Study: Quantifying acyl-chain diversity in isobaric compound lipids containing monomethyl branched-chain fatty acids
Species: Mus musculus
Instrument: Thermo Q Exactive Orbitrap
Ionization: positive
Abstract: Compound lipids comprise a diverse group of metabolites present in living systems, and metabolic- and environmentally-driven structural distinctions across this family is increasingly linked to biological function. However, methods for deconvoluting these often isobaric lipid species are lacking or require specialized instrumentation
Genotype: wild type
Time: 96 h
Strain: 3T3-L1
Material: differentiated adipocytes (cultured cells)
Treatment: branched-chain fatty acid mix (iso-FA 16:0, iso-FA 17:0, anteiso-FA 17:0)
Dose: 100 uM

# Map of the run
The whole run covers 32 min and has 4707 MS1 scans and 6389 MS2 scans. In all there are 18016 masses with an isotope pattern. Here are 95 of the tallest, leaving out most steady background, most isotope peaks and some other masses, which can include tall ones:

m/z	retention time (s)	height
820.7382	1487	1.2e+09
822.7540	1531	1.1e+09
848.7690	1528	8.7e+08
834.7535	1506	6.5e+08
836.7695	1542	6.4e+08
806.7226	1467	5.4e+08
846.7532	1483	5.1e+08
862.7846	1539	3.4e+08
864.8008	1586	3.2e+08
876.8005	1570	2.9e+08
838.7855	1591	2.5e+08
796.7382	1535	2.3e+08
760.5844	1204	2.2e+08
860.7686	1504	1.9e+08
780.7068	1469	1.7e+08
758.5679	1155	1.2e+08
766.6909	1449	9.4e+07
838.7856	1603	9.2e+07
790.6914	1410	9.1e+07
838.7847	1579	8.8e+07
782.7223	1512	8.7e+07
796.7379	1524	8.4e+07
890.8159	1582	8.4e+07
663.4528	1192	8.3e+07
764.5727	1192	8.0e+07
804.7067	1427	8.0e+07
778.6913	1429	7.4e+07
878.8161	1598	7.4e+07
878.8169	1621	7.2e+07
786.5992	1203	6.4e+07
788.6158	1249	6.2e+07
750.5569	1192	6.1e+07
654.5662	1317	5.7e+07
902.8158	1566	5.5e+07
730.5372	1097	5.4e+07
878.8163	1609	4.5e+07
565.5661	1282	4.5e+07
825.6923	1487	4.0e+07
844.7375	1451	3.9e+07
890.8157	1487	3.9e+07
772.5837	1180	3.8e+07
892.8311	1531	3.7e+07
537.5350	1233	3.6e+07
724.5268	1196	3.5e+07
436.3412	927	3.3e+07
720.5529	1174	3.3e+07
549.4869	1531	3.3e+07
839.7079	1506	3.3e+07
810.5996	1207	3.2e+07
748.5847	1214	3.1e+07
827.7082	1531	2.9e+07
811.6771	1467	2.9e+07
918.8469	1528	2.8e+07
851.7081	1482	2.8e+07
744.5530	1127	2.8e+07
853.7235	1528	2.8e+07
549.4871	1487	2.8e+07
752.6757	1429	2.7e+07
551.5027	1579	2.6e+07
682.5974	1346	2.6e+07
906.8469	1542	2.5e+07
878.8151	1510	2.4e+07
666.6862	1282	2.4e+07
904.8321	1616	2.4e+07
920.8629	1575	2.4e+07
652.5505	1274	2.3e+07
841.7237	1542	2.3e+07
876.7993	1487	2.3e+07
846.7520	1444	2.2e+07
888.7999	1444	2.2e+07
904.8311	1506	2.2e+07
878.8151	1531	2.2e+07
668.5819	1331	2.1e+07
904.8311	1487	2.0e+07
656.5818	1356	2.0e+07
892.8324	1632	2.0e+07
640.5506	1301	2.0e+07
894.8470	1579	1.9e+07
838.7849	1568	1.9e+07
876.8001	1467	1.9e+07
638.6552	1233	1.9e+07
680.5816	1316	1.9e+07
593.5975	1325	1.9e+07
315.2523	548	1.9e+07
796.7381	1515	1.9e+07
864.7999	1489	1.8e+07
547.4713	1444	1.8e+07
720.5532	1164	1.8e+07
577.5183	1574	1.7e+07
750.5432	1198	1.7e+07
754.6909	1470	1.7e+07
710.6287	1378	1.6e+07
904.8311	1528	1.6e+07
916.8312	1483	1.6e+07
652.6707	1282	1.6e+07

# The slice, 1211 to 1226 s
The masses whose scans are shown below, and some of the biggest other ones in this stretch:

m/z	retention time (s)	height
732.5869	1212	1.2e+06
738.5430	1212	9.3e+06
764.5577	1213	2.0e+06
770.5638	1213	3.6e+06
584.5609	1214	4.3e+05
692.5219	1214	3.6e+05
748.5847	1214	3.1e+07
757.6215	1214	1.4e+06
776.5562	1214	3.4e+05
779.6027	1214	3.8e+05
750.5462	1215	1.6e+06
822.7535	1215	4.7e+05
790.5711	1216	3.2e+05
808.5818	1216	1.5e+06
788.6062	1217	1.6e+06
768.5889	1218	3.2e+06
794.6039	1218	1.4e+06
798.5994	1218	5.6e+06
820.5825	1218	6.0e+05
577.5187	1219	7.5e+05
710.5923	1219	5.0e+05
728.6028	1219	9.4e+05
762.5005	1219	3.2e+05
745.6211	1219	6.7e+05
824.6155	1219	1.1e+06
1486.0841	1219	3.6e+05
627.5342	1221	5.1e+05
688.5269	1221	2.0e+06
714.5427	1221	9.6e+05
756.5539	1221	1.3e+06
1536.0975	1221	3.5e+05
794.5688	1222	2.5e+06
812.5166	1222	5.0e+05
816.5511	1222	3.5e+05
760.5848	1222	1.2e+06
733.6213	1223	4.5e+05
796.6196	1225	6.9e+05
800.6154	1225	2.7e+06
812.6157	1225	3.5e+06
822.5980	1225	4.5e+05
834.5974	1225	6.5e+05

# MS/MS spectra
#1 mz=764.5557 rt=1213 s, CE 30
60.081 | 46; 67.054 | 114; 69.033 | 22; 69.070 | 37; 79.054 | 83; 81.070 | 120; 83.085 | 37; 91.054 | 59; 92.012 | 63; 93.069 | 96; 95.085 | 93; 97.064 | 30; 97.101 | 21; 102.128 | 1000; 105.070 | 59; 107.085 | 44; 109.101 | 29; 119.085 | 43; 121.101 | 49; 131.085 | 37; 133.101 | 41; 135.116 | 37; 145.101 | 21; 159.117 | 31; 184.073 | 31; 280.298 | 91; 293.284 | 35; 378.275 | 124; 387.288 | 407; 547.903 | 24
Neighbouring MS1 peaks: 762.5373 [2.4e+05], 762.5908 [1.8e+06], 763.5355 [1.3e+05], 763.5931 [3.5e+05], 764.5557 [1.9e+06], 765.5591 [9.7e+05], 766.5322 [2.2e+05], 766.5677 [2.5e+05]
The ion is C42H80NNaO7P+. Another ion of the same compound would help confirm this. Confidence 0.96.
Annotated peaks: 60.081: C3H10N+; 67.054: C5H7+; 79.054: C6H7+; 81.070: C6H9+; 91.054: C7H7+; 93.069: C7H9+; 95.085: C7H11+; 102.128: C6H16N+; 105.070: C8H9+; 107.085: C8H11+; 119.085: C9H11+; 121.101: C9H13+; 133.101: C10H13+; 387.288: C25H39O3+

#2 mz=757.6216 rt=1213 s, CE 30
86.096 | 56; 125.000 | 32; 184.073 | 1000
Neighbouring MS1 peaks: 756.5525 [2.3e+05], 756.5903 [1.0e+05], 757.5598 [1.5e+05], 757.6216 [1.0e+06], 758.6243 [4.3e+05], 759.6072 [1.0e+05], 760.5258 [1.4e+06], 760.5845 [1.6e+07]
Fragments are those of a sphingomyelin. Mass fits SM 38:2;O2, C43H85N2O6P, as [M+H]+.
Annotated peaks: 86.096: C5H12N+; 184.073: C5H15NO4P+

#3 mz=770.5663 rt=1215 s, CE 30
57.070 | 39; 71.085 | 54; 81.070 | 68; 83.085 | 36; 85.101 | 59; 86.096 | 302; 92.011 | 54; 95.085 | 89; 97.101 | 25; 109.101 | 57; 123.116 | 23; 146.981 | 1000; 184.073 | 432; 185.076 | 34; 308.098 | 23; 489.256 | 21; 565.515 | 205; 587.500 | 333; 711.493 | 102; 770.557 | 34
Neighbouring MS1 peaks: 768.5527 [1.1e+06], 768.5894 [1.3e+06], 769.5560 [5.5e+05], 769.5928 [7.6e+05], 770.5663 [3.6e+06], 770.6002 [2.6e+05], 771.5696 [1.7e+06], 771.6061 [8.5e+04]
Ion C41H82NNaO8P+, likely [M+Na]+ of C41H82NO8P; structure open. Confidence 0.91.
Annotated peaks: 71.085: C5H11+; 81.070: C6H9+; 85.101: C6H13+; 86.096: C5H12N+; 92.011: C3H3NNaO+; 95.085: C7H11+; 109.101: C8H13+; 146.981: C2H5NaO4P+; 565.515: C34H70NaO4+; 587.500: C36H68NaO4+; 711.493: C38H73NaO8P+ (loss of C3H9N); 770.557: C41H82NNaO8P+ precursor

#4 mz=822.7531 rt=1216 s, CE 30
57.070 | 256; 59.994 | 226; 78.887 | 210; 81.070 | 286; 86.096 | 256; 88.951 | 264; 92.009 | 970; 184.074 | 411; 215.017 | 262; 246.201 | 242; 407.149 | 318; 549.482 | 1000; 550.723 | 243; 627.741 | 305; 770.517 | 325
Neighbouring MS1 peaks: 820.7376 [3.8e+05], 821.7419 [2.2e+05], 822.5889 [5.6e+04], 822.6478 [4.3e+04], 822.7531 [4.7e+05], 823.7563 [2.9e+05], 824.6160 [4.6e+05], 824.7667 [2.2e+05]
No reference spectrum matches. No formula scored well. Fragments with one fitting formula: 86.096 C5H12N+, 81.070 C6H9+, 57.070 C4H9+.

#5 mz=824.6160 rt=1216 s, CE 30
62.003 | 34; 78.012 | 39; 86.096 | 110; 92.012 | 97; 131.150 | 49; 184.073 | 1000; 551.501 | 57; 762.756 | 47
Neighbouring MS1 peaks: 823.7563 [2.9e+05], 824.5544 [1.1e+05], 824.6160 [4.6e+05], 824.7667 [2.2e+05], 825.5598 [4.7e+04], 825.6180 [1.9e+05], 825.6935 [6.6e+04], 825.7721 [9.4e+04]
The ion is C47H87NO8P+. Confidence 1.00. Likely class: Glycerophospholipids.
Annotated peaks: 86.096: C5H12N+; 184.073: C5H15NO4P+; 551.501: C35H67O4+

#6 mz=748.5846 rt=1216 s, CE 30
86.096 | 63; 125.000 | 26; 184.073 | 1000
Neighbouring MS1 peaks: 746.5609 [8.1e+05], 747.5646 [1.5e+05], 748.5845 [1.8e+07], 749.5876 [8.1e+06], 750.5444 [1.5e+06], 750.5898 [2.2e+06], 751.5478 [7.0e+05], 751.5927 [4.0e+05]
Appears at about the same time as scan 3, and the two masses fit one molecule, C41H82NO8P, as [M+Na]+ there and [M+H]+ here. So this ion is probably C41H83NO8P+.
Annotated peaks: 86.096: C5H12N+; 184.073: C5H15NO4P+

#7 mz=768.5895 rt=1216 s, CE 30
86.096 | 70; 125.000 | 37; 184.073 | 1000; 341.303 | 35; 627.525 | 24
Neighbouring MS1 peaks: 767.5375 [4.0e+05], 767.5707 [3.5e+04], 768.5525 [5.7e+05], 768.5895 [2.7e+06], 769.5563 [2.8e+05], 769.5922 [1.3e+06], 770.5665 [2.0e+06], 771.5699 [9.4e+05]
ether phosphatidylcholine; PC O-36:4; C44H82NO7P; [M+H]+.
Annotated peaks: 86.096: C5H12N+; 184.073: C5H15NO4P+

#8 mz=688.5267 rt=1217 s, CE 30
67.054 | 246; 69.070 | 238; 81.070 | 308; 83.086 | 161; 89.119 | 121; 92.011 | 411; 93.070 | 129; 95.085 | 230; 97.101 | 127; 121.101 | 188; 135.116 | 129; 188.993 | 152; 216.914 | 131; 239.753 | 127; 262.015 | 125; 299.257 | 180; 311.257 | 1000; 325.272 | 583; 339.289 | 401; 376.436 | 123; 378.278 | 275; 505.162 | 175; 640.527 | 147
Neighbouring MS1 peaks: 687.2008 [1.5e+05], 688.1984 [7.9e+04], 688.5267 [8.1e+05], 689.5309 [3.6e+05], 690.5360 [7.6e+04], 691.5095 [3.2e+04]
Ion C38H75NO7P+, likely [M+H]+ of C38H74NO7P; structure open. Confidence 1.00.
Annotated peaks: 67.054: C5H7+; 69.070: C5H9+; 81.070: C6H9+; 83.086: C6H11+; 93.070: C7H9+; 95.085: C7H11+; 97.101: C7H13+; 121.101: C9H13+; 135.116: C10H15+; 299.257: C18H35O3+; 311.257: C19H35O3+; 325.272: C20H37O3+; 339.289: C21H39O3+; 378.278: C26H36NO+

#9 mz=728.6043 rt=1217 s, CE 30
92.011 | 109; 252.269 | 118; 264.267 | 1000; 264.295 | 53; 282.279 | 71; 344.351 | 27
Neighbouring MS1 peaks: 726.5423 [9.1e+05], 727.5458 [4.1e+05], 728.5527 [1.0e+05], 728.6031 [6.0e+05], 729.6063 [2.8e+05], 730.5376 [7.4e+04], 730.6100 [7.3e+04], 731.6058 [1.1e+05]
HexCer 18:1;O2/18:0, C42H81NO8, [M+H]+; hexosylceramide by its class-specific fragments. Double-bond positions are not determined.
Annotated peaks: 252.269: C17H34N+; 264.267: C18H34N+; 282.279: C18H36NO+

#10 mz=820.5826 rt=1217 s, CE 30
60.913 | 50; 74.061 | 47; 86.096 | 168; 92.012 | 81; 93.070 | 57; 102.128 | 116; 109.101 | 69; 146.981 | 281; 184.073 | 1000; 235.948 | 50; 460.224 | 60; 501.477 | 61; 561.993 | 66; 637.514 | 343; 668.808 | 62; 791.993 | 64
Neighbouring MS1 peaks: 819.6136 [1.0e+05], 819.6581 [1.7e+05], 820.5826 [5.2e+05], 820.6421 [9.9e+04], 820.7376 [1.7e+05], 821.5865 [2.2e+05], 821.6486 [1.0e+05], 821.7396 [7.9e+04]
Ion formula probably C45H84NNaO8P+. Confidence 0.87. Likely class: Glycerophospholipids. Another ion of the same compound would help confirm this.
Annotated peaks: 86.096: C5H12N+; 93.070: C7H9+; 102.128: C6H16N+; 109.101: C8H13+; 146.981: C2H5NaO4P+

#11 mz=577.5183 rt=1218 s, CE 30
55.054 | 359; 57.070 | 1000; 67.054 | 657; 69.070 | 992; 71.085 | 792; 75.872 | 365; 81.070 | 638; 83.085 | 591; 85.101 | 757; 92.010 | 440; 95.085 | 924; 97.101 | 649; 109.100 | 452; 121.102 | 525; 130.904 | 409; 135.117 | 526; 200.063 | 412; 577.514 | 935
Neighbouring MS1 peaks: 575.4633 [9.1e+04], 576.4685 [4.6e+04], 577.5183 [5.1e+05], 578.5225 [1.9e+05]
The ion is C37H69O4+. Confidence 1.00. Likely class: Glycerolipids.
Annotated peaks: 55.054: C4H7+; 57.070: C4H9+; 67.054: C5H7+; 69.070: C5H9+; 71.085: C5H11+; 81.070: C6H9+; 83.085: C6H11+; 85.101: C6H13+; 95.085: C7H11+; 97.101: C7H13+; 109.100: C8H13+; 121.102: C9H13+; 135.117: C10H15+; 577.514: C37H69O4+ precursor

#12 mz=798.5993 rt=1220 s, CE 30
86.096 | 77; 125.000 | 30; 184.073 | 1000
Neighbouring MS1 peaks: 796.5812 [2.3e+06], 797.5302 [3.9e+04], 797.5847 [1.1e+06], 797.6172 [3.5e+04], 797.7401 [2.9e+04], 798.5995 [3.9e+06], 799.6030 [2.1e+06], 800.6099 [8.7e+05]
The ion is C45H85NO8P+. Confidence 1.00. Likely class: Glycerophospholipids.
Annotated peaks: 86.096: C5H12N+; 184.073: C5H15NO4P+

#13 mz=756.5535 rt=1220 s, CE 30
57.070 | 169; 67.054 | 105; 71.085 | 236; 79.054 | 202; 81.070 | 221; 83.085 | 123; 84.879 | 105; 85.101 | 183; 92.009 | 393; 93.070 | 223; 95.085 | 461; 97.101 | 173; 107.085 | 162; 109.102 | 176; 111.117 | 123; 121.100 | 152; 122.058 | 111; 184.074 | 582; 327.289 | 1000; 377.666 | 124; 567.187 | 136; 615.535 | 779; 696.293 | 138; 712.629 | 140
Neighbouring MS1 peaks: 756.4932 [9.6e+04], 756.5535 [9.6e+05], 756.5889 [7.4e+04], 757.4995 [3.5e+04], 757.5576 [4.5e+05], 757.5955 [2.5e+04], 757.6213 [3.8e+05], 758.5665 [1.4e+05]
The ion is C42H79NO8P+. Confidence 0.93. Likely class: Glycerophospholipids.
Annotated peaks: 57.070: C4H9+; 67.054: C5H7+; 71.085: C5H11+; 79.054: C6H7+; 81.070: C6H9+; 83.085: C6H11+; 85.101: C6H13+; 93.070: C7H9+; 95.085: C7H11+; 97.101: C7H13+; 107.085: C8H11+; 109.102: C8H13+; 111.117: C8H15+; 121.100: C9H13+; 327.289: C20H39O3+; 615.535: C40H71O4+

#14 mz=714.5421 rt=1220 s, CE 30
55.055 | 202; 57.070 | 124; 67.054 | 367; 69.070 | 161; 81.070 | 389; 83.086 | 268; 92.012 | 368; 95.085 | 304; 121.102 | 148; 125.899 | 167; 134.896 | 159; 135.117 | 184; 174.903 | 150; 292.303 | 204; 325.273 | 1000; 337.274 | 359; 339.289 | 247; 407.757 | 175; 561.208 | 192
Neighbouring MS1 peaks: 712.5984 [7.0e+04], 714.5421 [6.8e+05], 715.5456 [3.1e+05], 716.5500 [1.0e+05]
Ion C40H77NO7P+, likely [M+H]+ of C40H76NO7P; structure open. Confidence 0.94.
Annotated peaks: 55.055: C4H7+; 57.070: C4H9+; 67.054: C5H7+; 69.070: C5H9+; 81.070: C6H9+; 83.086: C6H11+; 95.085: C7H11+; 121.102: C9H13+; 135.117: C10H15+; 325.273: C20H37O3+; 337.274: C21H37O3+; 339.289: C21H39O3+

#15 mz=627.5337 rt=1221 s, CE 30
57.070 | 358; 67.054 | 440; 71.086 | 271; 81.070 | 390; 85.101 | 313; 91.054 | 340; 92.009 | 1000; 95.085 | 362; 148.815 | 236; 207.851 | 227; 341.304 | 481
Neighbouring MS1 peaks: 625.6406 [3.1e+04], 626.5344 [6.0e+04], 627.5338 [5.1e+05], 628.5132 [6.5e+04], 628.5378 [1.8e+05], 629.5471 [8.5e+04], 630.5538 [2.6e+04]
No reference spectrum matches. No formula scored well. Fragments with one fitting formula: 95.085 C7H11+, 91.054 C7H7+, 85.101 C6H13+, 81.070 C6H9+, 71.086 C5H11+, 67.054 C5H7+, 57.070 C4H9+. Often a marker: 91.054 (benzyl or tropylium); isomers are possible.

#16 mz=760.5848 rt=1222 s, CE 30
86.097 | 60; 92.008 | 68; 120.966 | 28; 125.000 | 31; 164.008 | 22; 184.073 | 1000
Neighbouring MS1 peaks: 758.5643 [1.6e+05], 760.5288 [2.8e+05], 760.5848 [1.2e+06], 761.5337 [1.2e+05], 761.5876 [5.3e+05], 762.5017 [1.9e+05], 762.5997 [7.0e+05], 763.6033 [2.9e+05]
Lipid: PC 34:1 (C42H82NO8P, [M+H]+).
Annotated peaks: 86.097: C5H12N+; 184.073: C5H15NO4P+

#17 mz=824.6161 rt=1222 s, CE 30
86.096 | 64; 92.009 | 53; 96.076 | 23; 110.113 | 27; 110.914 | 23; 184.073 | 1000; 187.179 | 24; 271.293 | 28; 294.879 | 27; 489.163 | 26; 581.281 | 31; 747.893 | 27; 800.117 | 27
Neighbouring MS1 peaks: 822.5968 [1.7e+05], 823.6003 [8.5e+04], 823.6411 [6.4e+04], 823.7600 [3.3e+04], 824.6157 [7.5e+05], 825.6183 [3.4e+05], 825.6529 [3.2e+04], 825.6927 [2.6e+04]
The ion is C47H87NO8P+. Confidence 0.97. Likely class: Glycerophospholipids. A better scan would help confirm this.
Annotated peaks: 86.096: C5H12N+; 184.073: C5H15NO4P+

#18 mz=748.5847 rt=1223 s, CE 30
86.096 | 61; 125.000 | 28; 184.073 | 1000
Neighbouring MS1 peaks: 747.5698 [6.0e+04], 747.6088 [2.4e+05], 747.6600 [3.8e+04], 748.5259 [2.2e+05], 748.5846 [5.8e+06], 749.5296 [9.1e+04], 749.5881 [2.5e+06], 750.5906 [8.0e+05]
Elutes with scan 3, and the two masses fit one molecule, C41H82NO8P, as [M+Na]+ there and [M+H]+ here. So this ion is probably C41H83NO8P+.
Annotated peaks: 86.096: C5H12N+; 184.073: C5H15NO4P+

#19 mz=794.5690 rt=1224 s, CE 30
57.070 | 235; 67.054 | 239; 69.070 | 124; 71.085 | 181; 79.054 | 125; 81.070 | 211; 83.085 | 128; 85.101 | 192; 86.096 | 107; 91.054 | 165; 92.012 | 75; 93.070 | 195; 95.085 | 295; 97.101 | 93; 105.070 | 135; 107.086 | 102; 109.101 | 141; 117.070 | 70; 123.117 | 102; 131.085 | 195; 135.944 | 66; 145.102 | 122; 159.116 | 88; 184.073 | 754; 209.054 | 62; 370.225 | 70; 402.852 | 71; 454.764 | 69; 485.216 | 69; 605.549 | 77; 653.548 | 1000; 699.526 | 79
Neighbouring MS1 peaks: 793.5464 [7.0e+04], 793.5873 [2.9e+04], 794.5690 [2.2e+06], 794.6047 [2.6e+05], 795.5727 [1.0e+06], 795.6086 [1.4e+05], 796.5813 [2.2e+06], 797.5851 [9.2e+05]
The ion is C45H81NO8P+. Confidence 0.95. Likely class: Glycerophospholipids.
Annotated peaks: 57.070: C4H9+; 67.054: C5H7+; 69.070: C5H9+; 71.085: C5H11+; 79.054: C6H7+; 81.070: C6H9+; 83.085: C6H11+; 85.101: C6H13+; 86.096: C5H12N+; 91.054: C7H7+; 93.070: C7H9+; 95.085: C7H11+; 97.101: C7H13+; 105.070: C8H9+; 107.086: C8H11+; 109.101: C8H13+; 117.070: C9H9+; 123.117: C9H15+; 131.085: C10H11+; 159.116: C12H15+; 184.073: C5H15NO4P+; 605.549: C39H73O4+

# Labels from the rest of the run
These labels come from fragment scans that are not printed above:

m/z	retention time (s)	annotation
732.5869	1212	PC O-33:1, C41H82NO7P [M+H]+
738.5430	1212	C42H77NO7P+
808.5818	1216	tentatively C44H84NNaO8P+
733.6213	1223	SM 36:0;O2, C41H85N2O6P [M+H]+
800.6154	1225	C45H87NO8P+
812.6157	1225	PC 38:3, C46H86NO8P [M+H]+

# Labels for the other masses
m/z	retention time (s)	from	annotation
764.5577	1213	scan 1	probably C42H80NNaO7P+
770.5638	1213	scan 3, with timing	probably [M+Na]+ of the molecule that gives 748.5847 (C41H82NO8P)
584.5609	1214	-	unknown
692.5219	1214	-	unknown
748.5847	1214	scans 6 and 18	probably C41H82NO8P [M+H]+
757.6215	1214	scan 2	SM 38:2;O2, C43H85N2O6P [M+H]+
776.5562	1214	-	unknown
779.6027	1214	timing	probably [M+Na]+ of the molecule that gives 757.6215 (SM 38:2;O2)
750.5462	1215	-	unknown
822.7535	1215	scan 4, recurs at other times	unknown (perhaps background, or a peak's tail)
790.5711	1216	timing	probably [M+Na]+ of the molecule that gives 768.5889 (PC O-36:4)
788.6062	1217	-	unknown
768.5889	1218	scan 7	PC O-36:4, C44H82NO7P [M+H]+
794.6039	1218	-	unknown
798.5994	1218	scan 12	C45H85NO8P+
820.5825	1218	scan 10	tentatively C45H84NNaO8P+
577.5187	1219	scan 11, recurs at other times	C37H69O4+ (perhaps background, or a peak's tail)
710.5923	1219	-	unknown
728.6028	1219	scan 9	HexCer 18:1;O2/18:0, C42H81NO8 [M+H]+
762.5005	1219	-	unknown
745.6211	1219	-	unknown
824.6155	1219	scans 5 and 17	C47H87NO8P+
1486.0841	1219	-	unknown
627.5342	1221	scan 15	unknown
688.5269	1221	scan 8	probably C38H74NO7P [M+H]+
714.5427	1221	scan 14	probably C40H76NO7P [M+H]+
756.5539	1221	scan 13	C42H79NO8P+
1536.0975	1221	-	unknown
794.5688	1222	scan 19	C45H81NO8P+
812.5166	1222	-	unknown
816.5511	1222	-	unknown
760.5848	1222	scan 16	PC 34:1, C42H82NO8P [M+H]+
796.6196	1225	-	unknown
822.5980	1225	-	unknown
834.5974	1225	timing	probably [M+Na]+ of the molecule that gives 812.6157 (PC 38:3)

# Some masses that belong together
- At 1214 s, 2 masses probably come from one molecule, SM 38:2;O2 (C43H85N2O6P): 757.6215 [M+H]+ and 779.6027 [M+Na]+.
- At 1214 s, 2 masses probably come from one molecule, C41H82NO8P: 748.5847 [M+H]+ and 770.5638 [M+Na]+.
- At 1218 s, 2 masses probably come from one molecule, PC O-36:4 (C44H82NO7P): 768.5889 [M+H]+ and 790.5711 [M+Na]+.
- At 1225 s, 2 masses probably come from one molecule, PC 38:3 (C46H86NO8P): 812.6157 [M+H]+ and 834.5974 [M+Na]+.